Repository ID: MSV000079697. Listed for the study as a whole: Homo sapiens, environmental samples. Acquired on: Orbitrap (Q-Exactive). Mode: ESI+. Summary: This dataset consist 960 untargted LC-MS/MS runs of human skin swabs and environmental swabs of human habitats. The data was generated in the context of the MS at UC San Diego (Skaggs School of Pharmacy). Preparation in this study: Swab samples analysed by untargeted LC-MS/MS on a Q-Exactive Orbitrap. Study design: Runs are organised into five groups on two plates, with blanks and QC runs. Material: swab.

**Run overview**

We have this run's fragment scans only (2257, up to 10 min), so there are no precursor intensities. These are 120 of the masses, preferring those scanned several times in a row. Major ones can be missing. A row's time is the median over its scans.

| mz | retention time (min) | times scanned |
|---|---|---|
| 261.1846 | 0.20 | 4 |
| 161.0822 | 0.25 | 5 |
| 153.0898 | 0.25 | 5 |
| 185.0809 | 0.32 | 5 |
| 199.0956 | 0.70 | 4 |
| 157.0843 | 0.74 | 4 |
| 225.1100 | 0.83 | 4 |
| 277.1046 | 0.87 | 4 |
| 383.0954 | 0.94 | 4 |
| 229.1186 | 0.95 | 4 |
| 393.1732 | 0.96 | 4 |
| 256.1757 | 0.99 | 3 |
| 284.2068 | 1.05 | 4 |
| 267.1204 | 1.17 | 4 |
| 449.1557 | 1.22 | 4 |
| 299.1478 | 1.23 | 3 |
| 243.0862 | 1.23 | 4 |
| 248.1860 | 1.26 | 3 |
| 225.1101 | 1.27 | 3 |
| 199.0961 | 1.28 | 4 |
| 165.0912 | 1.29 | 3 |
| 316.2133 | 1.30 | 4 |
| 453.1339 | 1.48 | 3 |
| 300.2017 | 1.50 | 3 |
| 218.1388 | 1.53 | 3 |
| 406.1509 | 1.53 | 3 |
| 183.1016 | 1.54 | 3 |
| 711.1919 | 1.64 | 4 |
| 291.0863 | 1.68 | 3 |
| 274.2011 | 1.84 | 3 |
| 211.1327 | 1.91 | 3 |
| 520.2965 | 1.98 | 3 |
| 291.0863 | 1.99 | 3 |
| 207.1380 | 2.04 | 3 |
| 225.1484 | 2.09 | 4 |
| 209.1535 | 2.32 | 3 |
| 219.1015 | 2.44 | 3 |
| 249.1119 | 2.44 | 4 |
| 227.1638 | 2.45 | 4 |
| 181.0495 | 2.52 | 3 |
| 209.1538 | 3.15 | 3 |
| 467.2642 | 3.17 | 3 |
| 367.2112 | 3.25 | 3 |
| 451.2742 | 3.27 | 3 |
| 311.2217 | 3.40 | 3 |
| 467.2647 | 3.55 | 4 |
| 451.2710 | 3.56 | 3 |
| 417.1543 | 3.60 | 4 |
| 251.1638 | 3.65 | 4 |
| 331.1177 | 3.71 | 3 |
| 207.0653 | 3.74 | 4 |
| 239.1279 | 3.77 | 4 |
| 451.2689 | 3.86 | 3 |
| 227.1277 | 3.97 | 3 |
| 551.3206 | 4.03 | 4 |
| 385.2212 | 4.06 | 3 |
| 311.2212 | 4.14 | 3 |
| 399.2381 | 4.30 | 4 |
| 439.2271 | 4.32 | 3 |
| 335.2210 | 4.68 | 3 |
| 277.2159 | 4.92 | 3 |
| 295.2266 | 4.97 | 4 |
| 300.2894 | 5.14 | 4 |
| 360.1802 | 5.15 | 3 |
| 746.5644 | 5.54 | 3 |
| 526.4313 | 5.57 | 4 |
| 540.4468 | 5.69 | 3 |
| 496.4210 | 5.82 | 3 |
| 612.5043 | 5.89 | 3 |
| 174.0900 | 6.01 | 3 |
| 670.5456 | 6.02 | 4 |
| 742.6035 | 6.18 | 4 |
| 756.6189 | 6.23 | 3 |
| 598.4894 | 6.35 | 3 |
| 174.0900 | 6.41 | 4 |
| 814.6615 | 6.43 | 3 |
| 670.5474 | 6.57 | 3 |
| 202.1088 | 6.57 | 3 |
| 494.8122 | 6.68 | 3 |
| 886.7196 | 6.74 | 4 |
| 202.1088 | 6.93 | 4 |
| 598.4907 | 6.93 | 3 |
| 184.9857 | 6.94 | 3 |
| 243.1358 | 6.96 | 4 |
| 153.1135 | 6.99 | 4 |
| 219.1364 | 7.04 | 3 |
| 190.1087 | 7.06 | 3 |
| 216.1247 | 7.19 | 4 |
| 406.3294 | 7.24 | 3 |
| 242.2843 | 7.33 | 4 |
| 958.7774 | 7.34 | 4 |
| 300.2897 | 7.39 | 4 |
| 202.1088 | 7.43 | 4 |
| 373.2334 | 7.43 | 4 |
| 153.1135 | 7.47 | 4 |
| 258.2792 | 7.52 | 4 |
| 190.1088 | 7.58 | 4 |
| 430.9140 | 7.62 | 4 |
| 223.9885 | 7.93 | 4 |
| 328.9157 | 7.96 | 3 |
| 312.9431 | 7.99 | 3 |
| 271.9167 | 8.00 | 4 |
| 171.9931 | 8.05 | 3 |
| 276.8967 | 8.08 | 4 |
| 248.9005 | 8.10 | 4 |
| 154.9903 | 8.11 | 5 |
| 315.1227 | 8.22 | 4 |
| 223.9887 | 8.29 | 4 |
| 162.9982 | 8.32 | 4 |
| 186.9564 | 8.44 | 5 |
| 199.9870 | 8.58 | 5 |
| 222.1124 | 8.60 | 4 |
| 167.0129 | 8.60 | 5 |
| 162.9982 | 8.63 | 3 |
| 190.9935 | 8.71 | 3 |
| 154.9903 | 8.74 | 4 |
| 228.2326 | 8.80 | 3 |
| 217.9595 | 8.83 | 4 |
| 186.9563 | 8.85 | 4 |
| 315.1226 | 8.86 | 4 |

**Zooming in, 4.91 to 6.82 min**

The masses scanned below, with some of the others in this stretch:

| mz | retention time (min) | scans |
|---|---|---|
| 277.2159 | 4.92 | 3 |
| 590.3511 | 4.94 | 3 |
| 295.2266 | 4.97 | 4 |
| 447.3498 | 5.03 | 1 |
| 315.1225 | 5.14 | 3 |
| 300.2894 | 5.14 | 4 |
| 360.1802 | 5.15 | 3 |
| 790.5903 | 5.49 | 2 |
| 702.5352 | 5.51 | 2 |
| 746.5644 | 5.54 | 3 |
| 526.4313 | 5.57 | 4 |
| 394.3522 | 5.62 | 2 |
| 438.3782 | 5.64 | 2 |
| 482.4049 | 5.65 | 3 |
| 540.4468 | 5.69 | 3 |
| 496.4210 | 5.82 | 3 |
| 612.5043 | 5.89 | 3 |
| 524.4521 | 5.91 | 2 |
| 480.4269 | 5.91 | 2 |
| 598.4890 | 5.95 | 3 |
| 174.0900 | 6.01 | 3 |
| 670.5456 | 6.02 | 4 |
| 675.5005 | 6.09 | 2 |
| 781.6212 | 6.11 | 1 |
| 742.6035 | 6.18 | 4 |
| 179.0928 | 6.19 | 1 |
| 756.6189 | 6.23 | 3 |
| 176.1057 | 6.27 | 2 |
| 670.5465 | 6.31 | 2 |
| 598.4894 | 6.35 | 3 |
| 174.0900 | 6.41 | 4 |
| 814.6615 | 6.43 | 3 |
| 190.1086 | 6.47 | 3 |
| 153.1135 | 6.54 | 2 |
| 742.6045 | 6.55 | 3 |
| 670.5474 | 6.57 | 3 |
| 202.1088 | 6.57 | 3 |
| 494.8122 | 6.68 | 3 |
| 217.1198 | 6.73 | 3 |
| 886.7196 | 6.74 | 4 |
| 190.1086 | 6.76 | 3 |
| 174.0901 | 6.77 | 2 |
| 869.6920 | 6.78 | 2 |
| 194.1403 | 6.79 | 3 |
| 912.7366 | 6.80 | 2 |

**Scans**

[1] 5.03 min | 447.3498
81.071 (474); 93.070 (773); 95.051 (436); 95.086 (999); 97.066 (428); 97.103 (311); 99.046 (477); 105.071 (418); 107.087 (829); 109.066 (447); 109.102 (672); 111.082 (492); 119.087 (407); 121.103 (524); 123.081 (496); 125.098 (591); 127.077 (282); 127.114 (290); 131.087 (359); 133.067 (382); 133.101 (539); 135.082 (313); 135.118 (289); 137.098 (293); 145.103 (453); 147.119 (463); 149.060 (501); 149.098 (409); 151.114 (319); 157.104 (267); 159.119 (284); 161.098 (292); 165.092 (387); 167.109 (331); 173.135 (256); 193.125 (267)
Small ions: 133.101 C10H13+, 123.081 C8H11O+, 109.102 C8H13+, 95.086 C7H11+, 93.070 C7H9+. Formula: undetermined. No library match.

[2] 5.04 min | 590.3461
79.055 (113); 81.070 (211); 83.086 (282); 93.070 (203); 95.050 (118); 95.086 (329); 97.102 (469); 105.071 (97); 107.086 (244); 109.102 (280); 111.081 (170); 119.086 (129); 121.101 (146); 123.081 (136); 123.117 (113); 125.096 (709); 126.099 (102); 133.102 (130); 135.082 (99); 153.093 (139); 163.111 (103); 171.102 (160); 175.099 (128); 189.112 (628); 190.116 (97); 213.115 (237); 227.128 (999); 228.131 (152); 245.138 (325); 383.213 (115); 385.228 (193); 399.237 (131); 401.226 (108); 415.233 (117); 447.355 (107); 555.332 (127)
Small ions: 171.102 C9H15O3+, 133.102 C10H13+, 125.096 C8H13O+, 123.117 C9H15+, 123.081 C8H11O+, 121.101 C9H13+, 119.086 C9H11+, 111.081 C7H11O+, 109.102 C8H13+, 107.086 C8H11+, 97.102 C7H13+, 95.086 C7H11+, 95.050 C6H7O+, 93.070 C7H9+, 83.086 C6H11+, 81.070 C6H9+, 79.055 C6H7+. Formula: undetermined. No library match.

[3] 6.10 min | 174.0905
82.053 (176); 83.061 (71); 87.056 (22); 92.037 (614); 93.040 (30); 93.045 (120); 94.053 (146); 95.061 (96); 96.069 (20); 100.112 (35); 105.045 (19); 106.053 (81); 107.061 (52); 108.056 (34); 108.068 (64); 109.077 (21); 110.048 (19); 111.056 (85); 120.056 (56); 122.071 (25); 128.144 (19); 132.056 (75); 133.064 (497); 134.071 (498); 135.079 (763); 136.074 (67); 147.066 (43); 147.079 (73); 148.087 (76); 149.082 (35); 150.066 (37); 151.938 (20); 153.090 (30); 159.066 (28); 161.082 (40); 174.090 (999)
Small ions: 134.071 C7H8N3+, 132.056 C7H6N3+, 120.056 C6H6N3+, 107.061 C6H7N2+. Formula: undetermined. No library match.

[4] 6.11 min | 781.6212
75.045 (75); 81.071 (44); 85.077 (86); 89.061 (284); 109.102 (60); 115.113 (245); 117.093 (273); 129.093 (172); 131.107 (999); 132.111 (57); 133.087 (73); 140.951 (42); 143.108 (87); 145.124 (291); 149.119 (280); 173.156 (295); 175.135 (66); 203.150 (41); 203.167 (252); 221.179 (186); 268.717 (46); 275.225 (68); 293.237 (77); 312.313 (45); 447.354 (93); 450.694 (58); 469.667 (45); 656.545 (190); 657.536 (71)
Small ions: 133.087 C6H13O3+, 131.107 C7H15O2+. Formula: undetermined. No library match.

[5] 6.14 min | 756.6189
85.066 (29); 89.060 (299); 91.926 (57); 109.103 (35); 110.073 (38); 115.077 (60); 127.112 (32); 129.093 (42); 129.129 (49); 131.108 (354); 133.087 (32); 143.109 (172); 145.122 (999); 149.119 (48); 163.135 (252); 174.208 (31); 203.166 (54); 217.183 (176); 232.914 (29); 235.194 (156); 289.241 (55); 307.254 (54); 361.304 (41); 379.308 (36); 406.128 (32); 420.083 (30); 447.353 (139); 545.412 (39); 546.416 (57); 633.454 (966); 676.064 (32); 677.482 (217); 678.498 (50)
Tentative composition C40H86NO11+. A better scan would help confirm this.
Assigned peaks:
  145.122: C8H17O2+
  163.135: C11H17N+•
  217.183: C15H23N+•
  235.194: C15H25NO+•

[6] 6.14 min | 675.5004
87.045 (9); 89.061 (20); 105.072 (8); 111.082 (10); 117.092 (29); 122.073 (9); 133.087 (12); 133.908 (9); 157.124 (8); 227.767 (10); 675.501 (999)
Tentative composition C35H72NaO10+. This ion alone may not settle the call.
Assigned peaks:
  111.082: C7H11O+
  117.092: C6H13O2+
  122.073: C8H10O+•
  675.501: C35H72NaO10+ precursor

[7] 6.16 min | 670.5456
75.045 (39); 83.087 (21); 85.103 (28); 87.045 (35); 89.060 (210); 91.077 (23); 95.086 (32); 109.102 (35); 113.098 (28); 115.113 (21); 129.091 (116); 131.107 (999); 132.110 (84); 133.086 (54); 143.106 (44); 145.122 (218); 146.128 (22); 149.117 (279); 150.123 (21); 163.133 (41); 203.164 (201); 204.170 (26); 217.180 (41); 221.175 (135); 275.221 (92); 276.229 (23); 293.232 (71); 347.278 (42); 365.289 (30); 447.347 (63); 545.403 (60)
C35H76NO10+; most likely C35H72O10 as [M+NH4]+. No structure assigned. A better scan would help confirm this.
Assigned peaks:
  129.091: C7H13O2+
  131.107: C7H15O2+
  143.106: C8H15O2+
  145.122: C8H17O2+
  149.117: C7H17O3+
  163.133: C8H19O3+
  203.164: C11H23O3+
  217.180: C12H25O3+
  221.175: C11H25O4+
  275.221: C15H31O4+
  293.232: C15H33O5+
  347.278: C19H39O5+

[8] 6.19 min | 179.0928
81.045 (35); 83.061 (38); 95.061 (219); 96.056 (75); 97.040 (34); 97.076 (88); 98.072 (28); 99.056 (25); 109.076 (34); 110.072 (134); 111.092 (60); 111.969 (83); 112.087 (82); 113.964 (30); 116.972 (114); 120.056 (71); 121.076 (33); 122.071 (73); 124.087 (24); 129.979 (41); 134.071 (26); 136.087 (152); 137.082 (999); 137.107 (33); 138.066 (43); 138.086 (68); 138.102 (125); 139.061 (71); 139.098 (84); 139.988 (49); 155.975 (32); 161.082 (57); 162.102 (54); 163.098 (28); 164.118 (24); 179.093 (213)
C8H11N4O+; most likely C8H10N4O as [M+H]+. No structure assigned.
Assigned peaks:
  95.061: C5H7N2+
  96.056: C4H6N3+
  97.076: C5H9N2+
  110.072: C5H8N3+
  111.092: C6H11N2+
  112.087: C5H10N3+
  120.056: C6H6N3+
  122.071: C6H8N3+
  136.087: C7H10N3+
  137.082: C6H9N4+
  138.066: C6H8N3O+
  139.061: C5H7N4O+
  161.082: C8H9N4+
  179.093: C8H11N4O+ precursor

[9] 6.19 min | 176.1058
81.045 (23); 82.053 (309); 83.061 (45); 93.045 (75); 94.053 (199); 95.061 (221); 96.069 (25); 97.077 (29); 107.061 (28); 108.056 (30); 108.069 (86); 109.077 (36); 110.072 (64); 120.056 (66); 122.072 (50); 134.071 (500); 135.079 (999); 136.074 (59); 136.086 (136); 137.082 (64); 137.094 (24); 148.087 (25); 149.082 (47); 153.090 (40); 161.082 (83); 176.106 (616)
Small ions: 134.071 C7H8N3+, 122.072 C6H8N3+, 120.056 C6H6N3+. Formula: undetermined. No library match.

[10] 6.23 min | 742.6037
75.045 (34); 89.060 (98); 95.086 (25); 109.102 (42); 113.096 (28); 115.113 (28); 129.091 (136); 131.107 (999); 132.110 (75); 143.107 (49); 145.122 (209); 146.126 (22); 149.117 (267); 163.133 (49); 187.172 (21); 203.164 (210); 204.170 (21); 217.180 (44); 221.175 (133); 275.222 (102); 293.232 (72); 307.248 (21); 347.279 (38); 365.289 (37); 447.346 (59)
C39H84NO11+; most likely C39H80O11 as [M+NH4]+. No structure assigned. Class: Organooxygen compounds. A better scan would help confirm this.
Assigned peaks:
  109.102: C8H13+
  129.091: C7H13O2+
  131.107: C7H15O2+
  143.107: C8H15O2+
  145.122: C8H17O2+
  149.117: C7H17O3+
  163.133: C8H19O3+
  203.164: C11H23O3+
  217.180: C12H25O3+
  221.175: C11H25O4+
  275.222: C15H31O4+
  293.232: C15H33O5+

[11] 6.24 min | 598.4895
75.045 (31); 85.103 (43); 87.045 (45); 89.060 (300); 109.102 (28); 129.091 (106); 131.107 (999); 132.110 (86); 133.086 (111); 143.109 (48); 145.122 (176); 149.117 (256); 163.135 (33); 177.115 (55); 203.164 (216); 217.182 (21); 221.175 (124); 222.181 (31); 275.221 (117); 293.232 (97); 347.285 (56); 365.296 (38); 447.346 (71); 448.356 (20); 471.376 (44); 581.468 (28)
Tentative composition C31H68NO9+.
Assigned peaks:
  129.091: C7H13O2+
  131.107: C7H15O2+
  145.122: C8H17O2+
  149.117: C7H17O3+
  203.164: C11H23O3+
  221.175: C11H25O4+
  275.221: C15H31O4+
  293.232: C15H33O5+

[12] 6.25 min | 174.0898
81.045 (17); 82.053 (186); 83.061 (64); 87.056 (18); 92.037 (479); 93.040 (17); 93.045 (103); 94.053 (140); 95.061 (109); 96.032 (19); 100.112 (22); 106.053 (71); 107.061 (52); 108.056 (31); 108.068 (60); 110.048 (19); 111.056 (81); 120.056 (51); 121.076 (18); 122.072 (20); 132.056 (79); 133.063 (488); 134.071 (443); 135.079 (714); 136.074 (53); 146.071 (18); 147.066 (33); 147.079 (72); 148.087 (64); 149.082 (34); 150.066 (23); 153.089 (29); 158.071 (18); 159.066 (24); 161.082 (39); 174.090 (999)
Neutral losses: HCN to 147.079. Small ions: 134.071 C7H8N3+, 132.056 C7H6N3+, 120.056 C6H6N3+, 107.061 C6H7N2+, 95.061 C5H7N2+, 83.061 C4H7N2+. Formula: undetermined. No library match.

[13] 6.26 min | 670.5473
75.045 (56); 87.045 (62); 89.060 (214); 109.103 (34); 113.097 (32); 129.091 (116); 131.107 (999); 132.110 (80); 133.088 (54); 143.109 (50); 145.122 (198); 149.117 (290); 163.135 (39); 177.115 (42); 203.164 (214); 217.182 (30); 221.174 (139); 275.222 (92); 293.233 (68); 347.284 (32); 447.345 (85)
C35H76NO10+; most likely C35H72O10 as [M+NH4]+. No structure assigned. A better scan would help confirm this.
Assigned peaks:
  75.045: C3H7O2+
  87.045: C4H7O2+
  129.091: C7H13O2+
  131.107: C7H15O2+
  145.122: C8H17O2+
  149.117: C7H17O3+
  203.164: C11H23O3+
  221.174: C11H25O4+
  275.222: C15H31O4+
  293.233: C15H33O5+

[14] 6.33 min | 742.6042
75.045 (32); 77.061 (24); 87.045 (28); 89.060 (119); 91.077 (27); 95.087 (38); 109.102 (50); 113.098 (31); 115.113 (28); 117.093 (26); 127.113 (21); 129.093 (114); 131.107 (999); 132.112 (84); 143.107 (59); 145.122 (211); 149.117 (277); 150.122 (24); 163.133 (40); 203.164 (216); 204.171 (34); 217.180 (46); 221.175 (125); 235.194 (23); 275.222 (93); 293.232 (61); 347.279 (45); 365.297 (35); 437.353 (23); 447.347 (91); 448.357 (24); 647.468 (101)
C39H84NO11+; most likely C39H80O11 as [M+NH4]+. No structure assigned. Class: Organooxygen compounds. A better scan would help confirm this.
Assigned peaks:
  109.102: C8H13+
  131.107: C7H15O2+
  143.107: C8H15O2+
  145.122: C8H17O2+
  149.117: C7H17O3+
  163.133: C8H19O3+
  203.164: C11H23O3+
  217.180: C12H25O3+
  221.175: C11H25O4+
  275.222: C15H31O4+
  293.232: C15H33O5+
  347.279: C19H39O5+

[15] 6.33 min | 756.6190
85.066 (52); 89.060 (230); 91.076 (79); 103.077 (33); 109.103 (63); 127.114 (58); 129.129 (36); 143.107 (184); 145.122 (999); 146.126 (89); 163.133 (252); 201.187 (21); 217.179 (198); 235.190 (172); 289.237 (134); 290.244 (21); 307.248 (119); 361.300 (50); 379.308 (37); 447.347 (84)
C40H86NO11+; most likely C40H82O11 as [M+NH4]+. No structure assigned. A better scan would help confirm this.
Assigned peaks:
  91.076: C4H11O2+
  143.107: C8H15O2+
  145.122: C8H17O2+
  163.133: C8H19O3+
  217.179: C12H25O3+
  235.190: C12H27O4+
  289.237: C16H33O4+
  307.248: C16H35O5+

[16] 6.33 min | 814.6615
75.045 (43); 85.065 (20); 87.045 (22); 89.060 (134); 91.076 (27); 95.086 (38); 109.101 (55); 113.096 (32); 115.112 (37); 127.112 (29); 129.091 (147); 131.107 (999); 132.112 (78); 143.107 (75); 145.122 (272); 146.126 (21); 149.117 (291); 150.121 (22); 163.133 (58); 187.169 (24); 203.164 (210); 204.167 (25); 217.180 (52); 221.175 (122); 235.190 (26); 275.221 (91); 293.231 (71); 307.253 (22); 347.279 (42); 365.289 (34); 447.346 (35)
C43H92NO12+; most likely C43H88O12 as [M+NH4]+. No structure assigned. A better scan would help confirm this.
Assigned peaks:
  75.045: C3H7O2+
  109.101: C8H13+
  129.091: C7H13O2+
  131.107: C7H15O2+
  143.107: C8H15O2+
  145.122: C8H17O2+
  149.117: C7H17O3+
  163.133: C8H19O3+
  203.164: C11H23O3+
  217.180: C12H25O3+
  221.175: C11H25O4+
  275.221: C15H31O4+
  293.231: C15H33O5+
  347.279: C19H39O5+

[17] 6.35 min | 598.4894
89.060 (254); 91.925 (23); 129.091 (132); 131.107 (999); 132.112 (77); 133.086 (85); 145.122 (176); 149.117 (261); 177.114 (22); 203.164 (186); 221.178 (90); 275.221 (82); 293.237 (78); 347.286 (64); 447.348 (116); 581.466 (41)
Tentative composition C31H68NO9+.
Assigned peaks:
  129.091: C7H13O2+
  131.107: C7H15O2+
  145.122: C8H17O2+
  149.117: C7H17O3+
  203.164: C11H23O3+
  275.221: C15H31O4+
  581.466: C31H65O9+

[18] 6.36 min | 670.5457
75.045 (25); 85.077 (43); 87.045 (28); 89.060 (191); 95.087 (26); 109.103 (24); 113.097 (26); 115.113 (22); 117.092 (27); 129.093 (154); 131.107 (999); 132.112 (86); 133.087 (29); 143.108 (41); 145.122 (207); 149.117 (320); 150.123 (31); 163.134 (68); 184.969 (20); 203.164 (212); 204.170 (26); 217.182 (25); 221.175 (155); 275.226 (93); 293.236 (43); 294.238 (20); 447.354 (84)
Small ions: 149.117 C7H17O3+, 145.122 C8H17O2+, 131.107 C7H15O2+, 89.060 C4H9O2+. Commonly read as 89.060 (polyethylene glycol unit), though other structures fit. Formula: undetermined. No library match.

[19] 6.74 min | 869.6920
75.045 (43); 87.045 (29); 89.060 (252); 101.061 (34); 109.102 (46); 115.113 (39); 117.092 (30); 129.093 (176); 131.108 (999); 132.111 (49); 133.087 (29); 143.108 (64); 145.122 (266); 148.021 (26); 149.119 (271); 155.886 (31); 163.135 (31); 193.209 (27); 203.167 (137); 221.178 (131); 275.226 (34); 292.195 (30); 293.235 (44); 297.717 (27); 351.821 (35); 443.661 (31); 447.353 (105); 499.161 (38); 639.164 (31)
Tentative composition C47H97O13+. This ion alone may not settle the call. Some main peaks are unassigned, so the spectrum may be mixed.

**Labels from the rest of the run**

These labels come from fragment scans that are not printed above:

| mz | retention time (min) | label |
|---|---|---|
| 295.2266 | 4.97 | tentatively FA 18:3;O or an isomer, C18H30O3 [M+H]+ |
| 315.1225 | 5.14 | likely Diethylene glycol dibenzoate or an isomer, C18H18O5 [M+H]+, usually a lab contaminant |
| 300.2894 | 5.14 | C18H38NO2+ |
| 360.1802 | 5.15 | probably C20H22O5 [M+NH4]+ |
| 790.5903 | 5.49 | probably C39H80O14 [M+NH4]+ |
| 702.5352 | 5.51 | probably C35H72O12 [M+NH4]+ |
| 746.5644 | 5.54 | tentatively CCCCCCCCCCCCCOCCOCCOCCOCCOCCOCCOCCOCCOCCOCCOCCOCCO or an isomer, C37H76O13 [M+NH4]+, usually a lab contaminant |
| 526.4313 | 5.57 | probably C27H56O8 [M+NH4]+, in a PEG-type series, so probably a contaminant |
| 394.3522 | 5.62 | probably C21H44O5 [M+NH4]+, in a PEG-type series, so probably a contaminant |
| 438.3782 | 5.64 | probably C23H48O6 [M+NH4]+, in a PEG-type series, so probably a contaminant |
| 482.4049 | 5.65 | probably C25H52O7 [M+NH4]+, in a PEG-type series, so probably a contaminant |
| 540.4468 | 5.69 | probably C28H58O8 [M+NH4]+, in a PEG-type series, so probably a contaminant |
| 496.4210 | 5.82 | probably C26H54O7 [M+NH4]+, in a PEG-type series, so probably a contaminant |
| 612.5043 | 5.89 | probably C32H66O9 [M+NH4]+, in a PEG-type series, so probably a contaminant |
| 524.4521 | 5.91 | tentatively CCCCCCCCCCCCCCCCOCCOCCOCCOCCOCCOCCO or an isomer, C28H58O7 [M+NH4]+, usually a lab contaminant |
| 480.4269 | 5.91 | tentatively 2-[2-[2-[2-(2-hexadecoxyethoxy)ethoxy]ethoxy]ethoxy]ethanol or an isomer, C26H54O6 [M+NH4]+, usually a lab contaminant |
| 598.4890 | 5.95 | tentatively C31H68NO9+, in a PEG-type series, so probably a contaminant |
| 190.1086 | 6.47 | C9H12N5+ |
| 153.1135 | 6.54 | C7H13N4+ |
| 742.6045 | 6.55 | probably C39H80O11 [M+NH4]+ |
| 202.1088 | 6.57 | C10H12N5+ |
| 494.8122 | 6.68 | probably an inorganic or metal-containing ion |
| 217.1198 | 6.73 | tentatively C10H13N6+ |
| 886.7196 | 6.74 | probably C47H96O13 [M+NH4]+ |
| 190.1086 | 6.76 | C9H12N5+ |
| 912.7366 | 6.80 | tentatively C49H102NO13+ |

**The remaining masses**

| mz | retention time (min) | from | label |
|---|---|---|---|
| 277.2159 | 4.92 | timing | probably [M+H-H2O]+ of the molecule that gives 295.2266 (tentatively FA 18:3;O or an isomer) |
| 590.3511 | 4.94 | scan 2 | no label |
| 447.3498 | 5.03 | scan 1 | no label |
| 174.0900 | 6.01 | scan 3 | no label |
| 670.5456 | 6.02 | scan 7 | probably C35H72O10 [M+NH4]+ |
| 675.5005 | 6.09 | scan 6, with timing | probably [M+Na]+ of the molecule that gives 670.5456 (C35H72O10) |
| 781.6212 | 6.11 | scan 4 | no label |
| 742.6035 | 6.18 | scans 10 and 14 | probably C39H80O11 [M+NH4]+ |
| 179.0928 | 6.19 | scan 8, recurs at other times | probably C8H10N4O [M+H]+ (perhaps background, or a peak's tail) |
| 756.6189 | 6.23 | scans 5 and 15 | probably C40H82O11 [M+NH4]+ |
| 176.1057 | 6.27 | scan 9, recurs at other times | no label (perhaps background, or a peak's tail) |
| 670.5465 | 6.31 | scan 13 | probably C35H72O10 [M+NH4]+ |
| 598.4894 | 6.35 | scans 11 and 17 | tentatively C31H68NO9+ |
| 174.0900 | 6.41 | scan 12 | no label |
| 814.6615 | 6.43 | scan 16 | probably C43H88O12 [M+NH4]+ |
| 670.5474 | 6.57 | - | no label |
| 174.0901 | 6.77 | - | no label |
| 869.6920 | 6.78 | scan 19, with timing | probably [M+H]+ of the molecule that gives 886.7196 (C47H96O13) |
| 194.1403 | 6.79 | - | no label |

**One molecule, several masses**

- At 4.97 min, 2 masses probably come from one molecule, tentatively FA 18:3;O or an isomer (C18H30O3): 295.2266 [M+H]+ and 277.2159 [M+H-H2O]+.
- At 6.02 min, 2 masses probably come from one molecule, C35H72O10: 670.5456 [M+NH4]+ and 675.5005 [M+Na]+.
- At 6.74 min, 2 masses probably come from one molecule, C47H96O13: 886.7196 [M+NH4]+ and 869.6920 [M+H]+.